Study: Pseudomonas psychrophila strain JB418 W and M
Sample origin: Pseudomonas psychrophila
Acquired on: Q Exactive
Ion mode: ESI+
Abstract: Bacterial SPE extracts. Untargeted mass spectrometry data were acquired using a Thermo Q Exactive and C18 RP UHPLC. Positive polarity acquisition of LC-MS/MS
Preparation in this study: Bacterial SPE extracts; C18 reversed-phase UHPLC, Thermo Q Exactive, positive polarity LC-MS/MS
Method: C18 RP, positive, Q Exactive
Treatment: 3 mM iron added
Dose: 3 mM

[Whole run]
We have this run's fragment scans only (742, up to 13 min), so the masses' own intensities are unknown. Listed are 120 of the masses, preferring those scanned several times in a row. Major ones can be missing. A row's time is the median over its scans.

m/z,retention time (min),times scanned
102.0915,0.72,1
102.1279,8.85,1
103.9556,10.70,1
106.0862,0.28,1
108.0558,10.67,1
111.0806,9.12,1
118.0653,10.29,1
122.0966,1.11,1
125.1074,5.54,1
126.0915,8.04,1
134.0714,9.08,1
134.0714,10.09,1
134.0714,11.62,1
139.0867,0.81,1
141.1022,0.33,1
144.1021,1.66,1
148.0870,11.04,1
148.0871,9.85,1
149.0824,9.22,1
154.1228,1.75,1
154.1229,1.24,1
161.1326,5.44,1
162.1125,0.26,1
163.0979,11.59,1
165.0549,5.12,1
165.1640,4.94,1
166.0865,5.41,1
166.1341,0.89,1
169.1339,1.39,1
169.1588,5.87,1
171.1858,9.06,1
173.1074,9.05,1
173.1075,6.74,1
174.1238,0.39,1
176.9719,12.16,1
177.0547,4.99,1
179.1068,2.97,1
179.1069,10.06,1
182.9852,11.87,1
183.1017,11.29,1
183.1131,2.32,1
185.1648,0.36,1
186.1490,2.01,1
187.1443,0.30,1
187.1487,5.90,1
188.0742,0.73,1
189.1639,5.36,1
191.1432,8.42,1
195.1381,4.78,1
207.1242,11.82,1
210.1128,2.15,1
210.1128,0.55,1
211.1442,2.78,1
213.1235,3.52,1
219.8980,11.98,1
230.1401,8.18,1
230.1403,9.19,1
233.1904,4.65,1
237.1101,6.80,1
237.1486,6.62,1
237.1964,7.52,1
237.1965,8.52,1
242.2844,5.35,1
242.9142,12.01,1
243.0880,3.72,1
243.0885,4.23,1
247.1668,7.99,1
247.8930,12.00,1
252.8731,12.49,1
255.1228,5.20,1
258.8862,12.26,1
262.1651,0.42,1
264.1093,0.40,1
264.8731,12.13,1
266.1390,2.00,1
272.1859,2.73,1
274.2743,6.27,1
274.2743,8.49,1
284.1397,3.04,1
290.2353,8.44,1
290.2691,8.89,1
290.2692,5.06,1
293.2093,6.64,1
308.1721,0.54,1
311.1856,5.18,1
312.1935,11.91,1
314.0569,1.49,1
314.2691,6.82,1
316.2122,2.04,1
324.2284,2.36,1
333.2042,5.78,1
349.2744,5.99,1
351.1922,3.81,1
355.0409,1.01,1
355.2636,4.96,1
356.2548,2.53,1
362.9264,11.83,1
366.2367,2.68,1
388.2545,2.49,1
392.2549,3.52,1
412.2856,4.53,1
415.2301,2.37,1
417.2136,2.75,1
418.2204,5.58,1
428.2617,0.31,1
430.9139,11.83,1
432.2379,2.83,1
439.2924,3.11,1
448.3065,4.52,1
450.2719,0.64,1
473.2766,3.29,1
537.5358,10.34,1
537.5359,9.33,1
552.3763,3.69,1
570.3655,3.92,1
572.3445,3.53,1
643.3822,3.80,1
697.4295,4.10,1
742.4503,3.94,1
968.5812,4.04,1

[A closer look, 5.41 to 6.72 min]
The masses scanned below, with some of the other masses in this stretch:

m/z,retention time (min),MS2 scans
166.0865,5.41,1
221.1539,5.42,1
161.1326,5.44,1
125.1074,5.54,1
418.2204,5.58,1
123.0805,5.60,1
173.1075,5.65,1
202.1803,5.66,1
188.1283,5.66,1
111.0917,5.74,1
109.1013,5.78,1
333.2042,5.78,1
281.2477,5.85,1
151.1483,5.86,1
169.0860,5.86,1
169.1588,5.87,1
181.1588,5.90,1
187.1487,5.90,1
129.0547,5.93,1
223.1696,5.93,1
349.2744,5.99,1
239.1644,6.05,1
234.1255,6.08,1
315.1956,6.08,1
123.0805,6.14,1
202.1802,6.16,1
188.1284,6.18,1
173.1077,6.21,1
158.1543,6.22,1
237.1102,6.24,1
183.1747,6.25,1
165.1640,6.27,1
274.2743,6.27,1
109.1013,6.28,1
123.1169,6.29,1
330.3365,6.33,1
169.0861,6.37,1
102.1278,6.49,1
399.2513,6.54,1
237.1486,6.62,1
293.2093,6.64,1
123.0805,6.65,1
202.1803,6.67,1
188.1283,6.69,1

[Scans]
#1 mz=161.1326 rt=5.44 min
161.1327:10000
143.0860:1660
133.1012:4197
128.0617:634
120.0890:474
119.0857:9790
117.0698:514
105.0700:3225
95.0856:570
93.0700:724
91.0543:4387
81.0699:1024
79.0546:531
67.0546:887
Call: The ion is C12H17+.
Peak formulas, by exact mass: 161.1327 C12H17+ precursor; 133.1012 C10H13+ loss of C2H4; 119.0857 C9H11+ loss of C3H6; 117.0698 C9H9+ loss of C3H8; 105.0700 C8H9+ loss of C4H8; 95.0856 C7H11+ loss of C5H6; 93.0700 C7H9+ loss of C5H8; 91.0543 C7H7+ loss of C5H10; 81.0699 C6H9+ loss of C6H8; 79.0546 C6H7+ loss of C6H10; 67.0546 C5H7+ loss of C7H10

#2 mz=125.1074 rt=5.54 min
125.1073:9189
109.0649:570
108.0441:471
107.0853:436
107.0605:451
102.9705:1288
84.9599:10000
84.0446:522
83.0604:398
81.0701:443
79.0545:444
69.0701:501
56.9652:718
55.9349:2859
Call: Best ion formula, uncertain: C7H13N2+. The call may need more than this one scan.

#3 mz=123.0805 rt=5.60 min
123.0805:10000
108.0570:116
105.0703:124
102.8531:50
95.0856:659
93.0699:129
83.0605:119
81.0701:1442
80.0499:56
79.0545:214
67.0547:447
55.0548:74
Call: C8H11O+; most likely C8H10O as [M+H]+. No structure assigned. Likely class: Phenols.
Structure candidates for C8H10O [M+H]+, most likely first: 6% 3,4-Xylenol, Cc1ccc(O)cc1C; 4% 2-Methylbenzyl alcohol, Cc1ccccc1CO; 4% 2,4-dimethylphenol, Cc1ccc(O)c(C)c1; 4% 4-Ethylphenol, CCc1ccc(O)cc1; 4% 2,6-Xylenol, Cc1cccc(C)c1O; 78% something else
Peak formulas, by exact mass: 123.0805 C8H11O+ precursor; 105.0703 C8H9+ loss of H2O; 95.0856 C7H11+ loss of CO; 93.0699 C7H9+ loss of CH2O; 81.0701 C6H9+ loss of C2H2O; 79.0545 C6H7+ loss of C2H4O; 67.0547 C5H7+ loss of C3H4O; 55.0548 C4H7+ loss of C4H4O

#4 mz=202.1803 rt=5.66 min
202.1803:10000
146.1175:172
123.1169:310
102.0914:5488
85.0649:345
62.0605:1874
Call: [M+H]+ of 4-Hydroxy-1-(2-hydroxyethyl)-2,2,6,6-tetramethylpiperidine (C11H23NO2); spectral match. CC1(C)CC(O)CC(C)(C)N1CCO.
Peak formulas, by exact mass: 202.1803 C11H24NO2+ precursor; 146.1175 C7H16NO2+ loss of C4H8; 123.1169 C9H15+; 102.0914 C5H12NO+; 85.0649 C5H9O+; 62.0605 C2H8NO+

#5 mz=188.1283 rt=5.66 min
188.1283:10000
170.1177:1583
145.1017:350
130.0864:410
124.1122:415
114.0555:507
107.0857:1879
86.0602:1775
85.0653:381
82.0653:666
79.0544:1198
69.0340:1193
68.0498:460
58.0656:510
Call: The ion is C9H18NO3+.
Peak formulas, by exact mass: 188.1283 C9H18NO3+ precursor; 170.1177 C9H16NO2+ loss of H2O; 130.0864 C6H12NO2+ loss of C3H6O; 124.1122 C8H14N+ loss of CH2O2 + H2O; 114.0555 C5H8NO2+ loss of C4H10O; 107.0857 C8H11+; 86.0602 C4H8NO+; 85.0653 C5H9O+; 82.0653 C5H8N+; 79.0544 C6H7+; 69.0340 C4H5O+; 68.0498 C4H6N+; 58.0656 C3H8N+

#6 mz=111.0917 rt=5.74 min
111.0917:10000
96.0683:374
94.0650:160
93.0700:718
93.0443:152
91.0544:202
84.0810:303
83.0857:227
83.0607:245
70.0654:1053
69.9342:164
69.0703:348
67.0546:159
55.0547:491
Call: The ion is C6H11N2+.
Peak formulas, by exact mass: 111.0917 C6H11N2+ precursor; 94.0650 C6H8N+ loss of NH3; 84.0810 C5H10N+ loss of HCN; 83.0607 C4H7N2+ loss of C2H4; 70.0654 C4H8N+ loss of C2H3N; 69.0703 C5H9+ loss of CH2N2; 67.0546 C5H7+ loss of CH4N2; 55.0547 C4H7+ loss of C2H4N2

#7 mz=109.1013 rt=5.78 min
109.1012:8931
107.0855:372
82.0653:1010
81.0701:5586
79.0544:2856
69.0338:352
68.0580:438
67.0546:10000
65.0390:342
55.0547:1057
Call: The ion is C8H13+.
Peak formulas, by exact mass: 109.1012 C8H13+ precursor; 81.0701 C6H9+ loss of C2H4; 79.0544 C6H7+ loss of C2H6; 67.0546 C5H7+ loss of C3H6; 55.0547 C4H7+ loss of C4H6

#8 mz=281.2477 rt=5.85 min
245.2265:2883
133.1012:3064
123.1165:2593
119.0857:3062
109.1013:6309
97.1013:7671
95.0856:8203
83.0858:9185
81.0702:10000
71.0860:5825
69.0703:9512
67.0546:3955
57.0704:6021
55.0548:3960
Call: The ion is C18H33O2+. Likely class: Fatty Acyls.
Peak formulas, by exact mass: 245.2265 C18H29+ loss of 2 H2O; 133.1012 C10H13+; 123.1165 C9H15+; 119.0857 C9H11+; 109.1013 C8H13+; 97.1013 C7H13+; 95.0856 C7H11+; 83.0858 C6H11+; 81.0702 C6H9+; 71.0860 C5H11+; 69.0703 C5H9+; 67.0546 C5H7+; 57.0704 C4H9+; 55.0548 C4H7+

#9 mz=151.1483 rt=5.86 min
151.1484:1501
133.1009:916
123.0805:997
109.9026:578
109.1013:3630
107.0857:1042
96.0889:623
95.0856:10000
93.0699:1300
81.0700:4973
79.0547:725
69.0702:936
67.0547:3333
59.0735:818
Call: The ion is C11H19+.
Peak formulas, by exact mass: 151.1484 C11H19+ precursor; 109.1013 C8H13+ loss of C3H6; 107.0857 C8H11+ loss of C3H8; 95.0856 C7H11+ loss of C4H8; 93.0699 C7H9+ loss of C4H10; 81.0700 C6H9+ loss of C5H10; 79.0547 C6H7+ loss of C5H12; 69.0702 C5H9+ loss of C6H10; 67.0547 C5H7+ loss of C6H12

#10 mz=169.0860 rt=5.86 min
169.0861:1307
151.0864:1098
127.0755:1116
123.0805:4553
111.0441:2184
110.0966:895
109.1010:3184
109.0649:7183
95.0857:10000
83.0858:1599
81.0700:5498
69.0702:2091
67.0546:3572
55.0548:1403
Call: C9H13O3+; most likely C9H12O3 as [M+H]+. No structure assigned.
Structure candidates for C9H12O3 [M+H]+, most likely first: 9% 8-oxaspiro[4.5]decane-7,9-dione, O=C1CC2(CCCC2)CC(=O)O1; 6% Gloeosporioidiol, COc1ccc(C(O)CO)cc1; 85% something else
Peak formulas, by exact mass: 169.0861 C9H13O3+ precursor; 127.0755 C7H11O2+ loss of C2H2O; 123.0805 C8H11O+ loss of CH2O2; 111.0441 C6H7O2+ loss of C3H6O; 109.0649 C7H9O+ loss of C2H4O2; 95.0857 C7H11+ loss of C2H2O3; 83.0858 C6H11+ loss of C3H2O3; 81.0700 C6H9+ loss of C3H4O3; 69.0702 C5H9+; 67.0546 C5H7+; 55.0548 C4H7+

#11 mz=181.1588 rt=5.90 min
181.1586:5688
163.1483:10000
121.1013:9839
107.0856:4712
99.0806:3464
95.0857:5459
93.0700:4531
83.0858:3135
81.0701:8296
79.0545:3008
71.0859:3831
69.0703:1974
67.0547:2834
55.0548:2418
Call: The ion is C12H21O+.
Peak formulas, by exact mass: 181.1586 C12H21O+ precursor; 163.1483 C12H19+ loss of H2O; 121.1013 C9H13+ loss of C3H8O; 107.0856 C8H11+ loss of C4H10O; 99.0806 C6H11O+ loss of C6H10; 95.0857 C7H11+ loss of C5H10O; 93.0700 C7H9+ loss of C5H12O; 83.0858 C6H11+ loss of C6H10O; 81.0701 C6H9+; 79.0545 C6H7+; 71.0859 C5H11+; 69.0703 C5H9+; 67.0547 C5H7+; 55.0548 C4H7+

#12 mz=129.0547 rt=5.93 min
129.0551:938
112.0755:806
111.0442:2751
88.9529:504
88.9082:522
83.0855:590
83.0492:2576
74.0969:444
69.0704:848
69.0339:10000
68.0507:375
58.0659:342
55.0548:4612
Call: The ion is C6H9O3+.
Peak formulas, by exact mass: 129.0551 C6H9O3+ precursor; 111.0442 C6H7O2+ loss of H2O; 83.0492 C5H7O+ loss of CH2O2; 69.0339 C4H5O+ loss of C2H4O2; 55.0548 C4H7+ loss of C2H2O3

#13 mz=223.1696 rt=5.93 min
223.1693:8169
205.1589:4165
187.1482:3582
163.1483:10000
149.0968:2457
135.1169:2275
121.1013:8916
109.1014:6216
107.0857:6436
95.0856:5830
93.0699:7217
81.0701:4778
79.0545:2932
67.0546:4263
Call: The ion is C14H23O2+.
Peak formulas, by exact mass: 223.1693 C14H23O2+ precursor; 205.1589 C14H21O+ loss of H2O; 187.1482 C14H19+ loss of 2 H2O; 163.1483 C12H19+ loss of C2H4O2; 149.0968 C10H13O+ loss of C4H10O; 135.1169 C10H15+ loss of C4H8O2; 121.1013 C9H13+; 109.1014 C8H13+; 107.0857 C8H11+; 95.0856 C7H11+; 93.0699 C7H9+; 81.0701 C6H9+; 79.0545 C6H7+; 67.0546 C5H7+

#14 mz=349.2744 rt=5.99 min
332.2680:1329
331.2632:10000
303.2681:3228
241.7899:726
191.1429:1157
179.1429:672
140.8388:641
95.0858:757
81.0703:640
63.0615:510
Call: C22H37O3+; most likely C22H36O3 as [M+H]+. No structure assigned.
Structure candidates for C22H36O3 [M+H]+, most likely first: 16% 12,15-Epoxy-13,14-dimethyleicosa-10,12,14-trienoic acid, CCCCCc1oc(C=CCCCCCCCCC(=O)O)c(C)c1C; 5% 10-(4-octylfuran-3-yl)dec-8-enoic acid, CCCCCCCCc1cocc1CC=CCCCCCCC(=O)O; 5% CC=CCCCC=CC1CCC(=O)C1CCCCCC(C)(C)C(=O)O; 4% 20-(oxiren-2-yl)icosa-17,19-dienoic acid, O=C(O)CCCCCCCCCCCCCCCC=CC=CC1=CO1; 4% CCCCCC=CCC=CC=C(O)C1CC1CCCCCCC(=O)O; 66% something else
Peak formulas, by exact mass: 331.2632 C22H35O2+ loss of H2O; 303.2681 C21H35O+ loss of CH2O2; 191.1429 C13H19O+; 179.1429 C12H19O+; 95.0858 C7H11+; 81.0703 C6H9+

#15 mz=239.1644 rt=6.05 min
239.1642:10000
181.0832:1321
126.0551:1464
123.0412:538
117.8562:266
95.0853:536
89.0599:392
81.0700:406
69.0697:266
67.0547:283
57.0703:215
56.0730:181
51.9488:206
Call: Best ion formula, uncertain: C14H23O3+.

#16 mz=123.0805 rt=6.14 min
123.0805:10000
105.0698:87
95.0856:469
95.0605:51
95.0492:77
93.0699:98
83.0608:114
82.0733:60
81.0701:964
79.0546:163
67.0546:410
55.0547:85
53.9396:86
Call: The ion is C8H11O+.
Peak formulas, by exact mass: 123.0805 C8H11O+ precursor; 105.0698 C8H9+ loss of H2O; 95.0856 C7H11+ loss of CO; 95.0492 C6H7O+ loss of C2H4; 93.0699 C7H9+ loss of CH2O; 81.0701 C6H9+ loss of C2H2O; 79.0546 C6H7+ loss of C2H4O; 67.0546 C5H7+ loss of C3H4O; 55.0547 C4H7+ loss of C4H4O

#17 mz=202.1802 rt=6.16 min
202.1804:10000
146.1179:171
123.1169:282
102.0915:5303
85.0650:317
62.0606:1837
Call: Putatively 4-Hydroxy-1-(2-hydroxyethyl)-2,2,6,6-tetramethylpiperidine (C11H23NO2, [M+H]+): CC1(C)CC(O)CC(C)(C)N1CCO.
Peak formulas, by exact mass: 202.1804 C11H24NO2+ precursor; 146.1179 C7H16NO2+ loss of C4H8; 123.1169 C9H15+; 102.0915 C5H12NO+; 85.0650 C5H9O+; 62.0606 C2H8NO+

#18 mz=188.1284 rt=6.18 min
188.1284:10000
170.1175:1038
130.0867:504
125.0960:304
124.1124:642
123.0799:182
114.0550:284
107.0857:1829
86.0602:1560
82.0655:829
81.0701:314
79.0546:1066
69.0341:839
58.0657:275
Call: The ion is C9H18NO3+.
Peak formulas, by exact mass: 188.1284 C9H18NO3+ precursor; 170.1175 C9H16NO2+ loss of H2O; 130.0867 C6H12NO2+ loss of C3H6O; 125.0960 C8H13O+ loss of CH5NO2; 124.1124 C8H14N+ loss of CH2O2 + H2O; 123.0799 C8H11O+; 114.0550 C5H8NO2+ loss of C4H10O; 107.0857 C8H11+; 86.0602 C4H8NO+; 82.0655 C5H8N+; 81.0701 C6H9+; 79.0546 C6H7+; 69.0341 C4H5O+; 58.0657 C3H8N+

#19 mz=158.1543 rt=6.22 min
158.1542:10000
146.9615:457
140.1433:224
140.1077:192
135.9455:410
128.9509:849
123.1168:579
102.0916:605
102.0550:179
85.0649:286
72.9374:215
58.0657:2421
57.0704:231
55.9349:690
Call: C9H20NO+; most likely C9H19NO as [M+H]+. No structure assigned.
Structure candidates for C9H19NO [M+H]+, most likely first: 49% 2,2,6,6-Tetramethyl-4-piperidinol, CC1(C)CC(O)CC(C)(C)N1; 7% 6-ethyl-2,2-dimethylpiperidin-4-ol, CCC1CC(O)CC(C)(C)N1; 4% 2,2,4,6-tetramethylpiperidin-4-ol, CC1CC(C)(O)CC(C)(C)N1; 40% something else
Peak formulas, by exact mass: 158.1542 C9H20NO+ precursor; 140.1433 C9H18N+ loss of H2O; 123.1168 C9H15+ loss of H2O + NH3; 102.0916 C5H12NO+ loss of C4H8; 85.0649 C5H9O+ loss of C4H11N; 58.0657 C3H8N+; 57.0704 C4H9+

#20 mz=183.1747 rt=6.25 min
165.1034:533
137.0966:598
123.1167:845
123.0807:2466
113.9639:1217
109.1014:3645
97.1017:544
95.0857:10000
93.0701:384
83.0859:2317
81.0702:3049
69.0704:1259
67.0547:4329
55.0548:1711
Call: C12H23O+; most likely C12H22O as [M+H]+. No structure assigned.
Peak formulas, by exact mass: 123.1167 C9H15+ loss of C3H8O; 109.1014 C8H13+ loss of C4H10O; 97.1017 C7H13+ loss of C5H10O; 95.0857 C7H11+ loss of C5H12O; 83.0859 C6H11+; 81.0702 C6H9+; 69.0704 C5H9+; 67.0547 C5H7+; 55.0548 C4H7+

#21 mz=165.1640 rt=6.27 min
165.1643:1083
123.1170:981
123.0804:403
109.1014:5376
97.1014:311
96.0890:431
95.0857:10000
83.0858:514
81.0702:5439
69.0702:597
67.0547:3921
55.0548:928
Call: Comes out with scan 20, and together they fit one molecule, C12H22O, as [M+H]+ there and [M+H-H2O]+ here. That would make the ion C12H21+.
Peak formulas, by exact mass: 165.1643 C12H21+ precursor; 123.1170 C9H15+ loss of C3H6; 109.1014 C8H13+ loss of C4H8; 95.0857 C7H11+ loss of C5H10; 83.0858 C6H11+ loss of C6H10; 81.0702 C6H9+ loss of C6H12; 69.0702 C5H9+ loss of C7H12; 67.0547 C5H7+ loss of C7H14; 55.0548 C4H7+

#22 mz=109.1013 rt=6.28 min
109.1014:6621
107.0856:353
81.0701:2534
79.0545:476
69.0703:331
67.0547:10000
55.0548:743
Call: The ion is C8H13+.
Peak formulas, by exact mass: 109.1014 C8H13+ precursor; 81.0701 C6H9+ loss of C2H4; 79.0545 C6H7+ loss of C2H6; 67.0547 C5H7+ loss of C3H6; 55.0548 C4H7+ loss of C4H6

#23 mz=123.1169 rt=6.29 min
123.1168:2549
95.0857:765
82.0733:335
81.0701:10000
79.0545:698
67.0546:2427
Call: The ion is C9H15+.
Peak formulas, by exact mass: 123.1168 C9H15+ precursor; 95.0857 C7H11+ loss of C2H4; 81.0701 C6H9+ loss of C3H6; 79.0545 C6H7+ loss of C3H8; 67.0546 C5H7+ loss of C4H8

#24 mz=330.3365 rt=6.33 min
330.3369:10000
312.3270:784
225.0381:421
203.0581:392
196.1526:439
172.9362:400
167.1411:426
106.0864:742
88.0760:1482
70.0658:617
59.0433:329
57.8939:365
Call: The ion is C20H44NO2+.
Structure candidates, most likely first: 12% 2-[hexadecyl(2-hydroxyethyl)amino]ethanol, CCCCCCCCCCCCCCCCN(CCO)CCO as [M+H]+; 4% eicosanoate, CCCCCCCCCCCCCCCCCCCC(=O)O as [M+NH4]+; 84% something else
Peak formulas, by exact mass: 330.3369 C20H44NO2+ precursor; 312.3270 C20H42NO+ loss of H2O; 106.0864 C4H12NO2+; 88.0760 C4H10NO+; 70.0658 C4H8N+

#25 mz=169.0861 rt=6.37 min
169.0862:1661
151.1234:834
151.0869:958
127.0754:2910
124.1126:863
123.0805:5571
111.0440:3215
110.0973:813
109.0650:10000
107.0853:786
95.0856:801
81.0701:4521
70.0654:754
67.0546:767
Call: C9H13O3+; most likely C9H12O3 as [M+H]+. No structure assigned.
Structure candidates for C9H12O3 [M+H]+, most likely first: 40% 3-methyl-2-(3-oxobutyl)-2H-furan-5-one, CC(=O)CCC1OC(=O)C=C1C; 10% 3,5-dimethyl-5-(2-oxopropyl)furan-2-one, CC(=O)CC1(C)C=C(C)C(=O)O1; 5% CC(=O)CCC1=C(C)COC1=O (in silico); 45% something else
Peak formulas, by exact mass: 169.0862 C9H13O3+ precursor; 127.0754 C7H11O2+ loss of C2H2O; 123.0805 C8H11O+ loss of CH2O2; 111.0440 C6H7O2+ loss of C3H6O; 109.0650 C7H9O+ loss of C2H4O2; 107.0853 C8H11+ loss of CH2O3; 95.0856 C7H11+ loss of C2H2O3; 81.0701 C6H9+ loss of C3H4O3; 67.0546 C5H7+

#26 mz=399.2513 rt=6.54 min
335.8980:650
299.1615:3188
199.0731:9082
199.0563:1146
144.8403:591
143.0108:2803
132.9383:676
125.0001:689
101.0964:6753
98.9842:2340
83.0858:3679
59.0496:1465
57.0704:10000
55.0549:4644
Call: [M+H]+ of C18H39O7P: Tri(butoxyethyl)phosphate, CCCCOCCOP(=O)(OCCOCCCC)OCCOCCCC. Likely class: Organic phosphoric acids and derivatives.
Structure candidates for C18H39O7P [M+H]+, most likely first: 97% Tri(butoxyethyl)phosphate, CCCCOCCOP(=O)(OCCOCCCC)OCCOCCCC; 3% something else
Peak formulas, by exact mass: 299.1615 C12H28O6P+ (piece *OP(=O)(OCCOCCCC)OCCOCCCC); 199.0731 C6H16O5P+; 143.0108 C2H8O5P+; 125.0001 C2H6O4P+; 101.0964 C6H13O+ (piece *CCOCCCC); 98.9842 H4O4P+; 83.0858 C6H11+; 59.0496 C3H7O+; 57.0704 C4H9+ (piece *CCCC); 55.0549 C4H7+

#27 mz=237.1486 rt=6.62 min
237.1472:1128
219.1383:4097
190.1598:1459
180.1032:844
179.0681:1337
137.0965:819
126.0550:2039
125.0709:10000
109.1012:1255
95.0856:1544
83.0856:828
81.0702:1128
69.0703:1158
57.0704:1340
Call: The ion is C14H21O3+.

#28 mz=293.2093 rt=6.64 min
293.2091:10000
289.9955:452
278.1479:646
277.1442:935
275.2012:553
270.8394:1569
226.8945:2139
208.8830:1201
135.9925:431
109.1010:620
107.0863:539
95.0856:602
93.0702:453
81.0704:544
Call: Fragments with one fitting formula: 109.1010 C8H13+, 95.0856 C7H11+, 93.0702 C7H9+, 81.0704 C6H9+.

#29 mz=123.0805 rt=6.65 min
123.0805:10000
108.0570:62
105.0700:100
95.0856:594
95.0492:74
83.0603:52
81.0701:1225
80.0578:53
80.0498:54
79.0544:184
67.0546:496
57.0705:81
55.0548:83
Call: C8H11O+; most likely C8H10O as [M+H]+. No structure assigned. Likely class: Phenols.
Structure candidates for C8H10O [M+H]+, most likely first: 6% 3,4-Xylenol, Cc1ccc(O)cc1C; 4% 2-Methylbenzyl alcohol, Cc1ccccc1CO; 4% 2,4-dimethylphenol, Cc1ccc(O)c(C)c1; 4% 4-Ethylphenol, CCc1ccc(O)cc1; 4% 2,6-Xylenol, Cc1cccc(C)c1O; 78% something else
Peak formulas, by exact mass: 123.0805 C8H11O+ precursor; 105.0700 C8H9+ loss of H2O; 95.0856 C7H11+ loss of CO; 95.0492 C6H7O+ loss of C2H4; 81.0701 C6H9+ loss of C2H2O; 79.0544 C6H7+ loss of C2H4O; 67.0546 C5H7+ loss of C3H4O; 57.0705 C4H9+ loss of C4H2O; 55.0548 C4H7+ loss of C4H4O

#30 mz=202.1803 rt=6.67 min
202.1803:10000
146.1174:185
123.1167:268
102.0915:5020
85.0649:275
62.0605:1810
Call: Level 2: 4-Hydroxy-1-(2-hydroxyethyl)-2,2,6,6-tetramethylpiperidine | C11H23NO2 | [M+H]+ | CC1(C)CC(O)CC(C)(C)N1CCO.
Peak formulas, by exact mass: 202.1803 C11H24NO2+ precursor; 146.1174 C7H16NO2+ loss of C4H8; 123.1167 C9H15+; 102.0915 C5H12NO+; 85.0649 C5H9O+; 62.0605 C2H8NO+

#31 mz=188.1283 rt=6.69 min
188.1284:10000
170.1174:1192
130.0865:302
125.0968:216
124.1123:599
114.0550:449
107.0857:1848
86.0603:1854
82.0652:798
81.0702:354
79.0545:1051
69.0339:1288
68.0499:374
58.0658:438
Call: The ion is C9H18NO3+.
Peak formulas, by exact mass: 188.1284 C9H18NO3+ precursor; 170.1174 C9H16NO2+ loss of H2O; 130.0865 C6H12NO2+ loss of C3H6O; 125.0968 C8H13O+ loss of CH5NO2; 124.1123 C8H14N+ loss of CH2O2 + H2O; 114.0550 C5H8NO2+ loss of C4H10O; 107.0857 C8H11+; 86.0603 C4H8NO+; 82.0652 C5H8N+; 81.0702 C6H9+; 79.0545 C6H7+; 69.0339 C4H5O+; 68.0499 C4H6N+; 58.0658 C3H8N+

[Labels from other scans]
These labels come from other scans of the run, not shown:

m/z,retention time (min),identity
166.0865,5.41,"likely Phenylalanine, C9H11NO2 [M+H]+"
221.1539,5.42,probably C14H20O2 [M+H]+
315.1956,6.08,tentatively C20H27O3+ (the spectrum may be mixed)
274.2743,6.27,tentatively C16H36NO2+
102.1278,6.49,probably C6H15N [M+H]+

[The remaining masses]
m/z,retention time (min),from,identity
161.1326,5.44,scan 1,C12H17+
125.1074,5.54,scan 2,tentatively C7H13N2+
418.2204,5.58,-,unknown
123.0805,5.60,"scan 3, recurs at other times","probably C8H10O [M+H]+ (perhaps background, or a peak's tail)"
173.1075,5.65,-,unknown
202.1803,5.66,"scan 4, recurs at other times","putatively 4-Hydroxy-1-(2-hydroxyethyl)-2,2,6,6-tetramethylpiperidine, C11H23NO2 [M+H]+, usually a lab contaminant (perhaps background, or a peak's tail)"
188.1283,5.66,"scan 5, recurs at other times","C9H18NO3+ (perhaps background, or a peak's tail)"
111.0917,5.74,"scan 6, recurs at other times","C6H11N2+ (perhaps background, or a peak's tail)"
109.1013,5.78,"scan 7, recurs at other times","C8H13+ (perhaps background, or a peak's tail)"
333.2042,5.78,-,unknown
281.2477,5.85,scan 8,C18H33O2+
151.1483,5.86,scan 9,C11H19+
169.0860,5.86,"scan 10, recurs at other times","probably C9H12O3 [M+H]+ (perhaps background, or a peak's tail)"
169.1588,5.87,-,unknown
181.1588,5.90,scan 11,C12H21O+
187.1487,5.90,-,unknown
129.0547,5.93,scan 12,C6H9O3+
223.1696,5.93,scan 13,C14H23O2+
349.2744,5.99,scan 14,probably C22H36O3 [M+H]+
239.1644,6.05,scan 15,tentatively C14H23O3+
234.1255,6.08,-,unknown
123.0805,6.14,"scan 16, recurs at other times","C8H11O+ (perhaps background, or a peak's tail)"
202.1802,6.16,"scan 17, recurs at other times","putatively 4-Hydroxy-1-(2-hydroxyethyl)-2,2,6,6-tetramethylpiperidine, C11H23NO2 [M+H]+, usually a lab contaminant (perhaps background, or a peak's tail)"
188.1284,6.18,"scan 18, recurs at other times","C9H18NO3+ (perhaps background, or a peak's tail)"
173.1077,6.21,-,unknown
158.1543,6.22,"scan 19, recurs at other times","probably C9H19NO [M+H]+ (perhaps background, or a peak's tail)"
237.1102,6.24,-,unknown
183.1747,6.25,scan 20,probably C12H22O [M+H]+
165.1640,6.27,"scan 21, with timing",probably [M+H-H2O]+ of the molecule that gives 183.1747 (C12H22O)
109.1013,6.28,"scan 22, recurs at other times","C8H13+ (perhaps background, or a peak's tail)"
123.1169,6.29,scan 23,C9H15+
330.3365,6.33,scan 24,C20H44NO2+
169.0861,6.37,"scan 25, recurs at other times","probably C9H12O3 [M+H]+ (perhaps background, or a peak's tail)"
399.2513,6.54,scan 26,"Tri(butoxyethyl)phosphate, C18H39O7P [M+H]+, usually a lab contaminant"
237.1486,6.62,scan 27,probably C14H21O3+
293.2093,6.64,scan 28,unknown
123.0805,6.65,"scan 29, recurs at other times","probably C8H10O [M+H]+ (perhaps background, or a peak's tail)"
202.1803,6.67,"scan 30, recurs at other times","putatively 4-Hydroxy-1-(2-hydroxyethyl)-2,2,6,6-tetramethylpiperidine, C11H23NO2 [M+H]+, usually a lab contaminant (perhaps background, or a peak's tail)"
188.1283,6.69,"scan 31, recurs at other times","C9H18NO3+ (perhaps background, or a peak's tail)"

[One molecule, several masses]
- At 6.25 min, 2 masses probably come from one molecule, C12H22O: 183.1747 [M+H]+ and 165.1640 [M+H-H2O]+.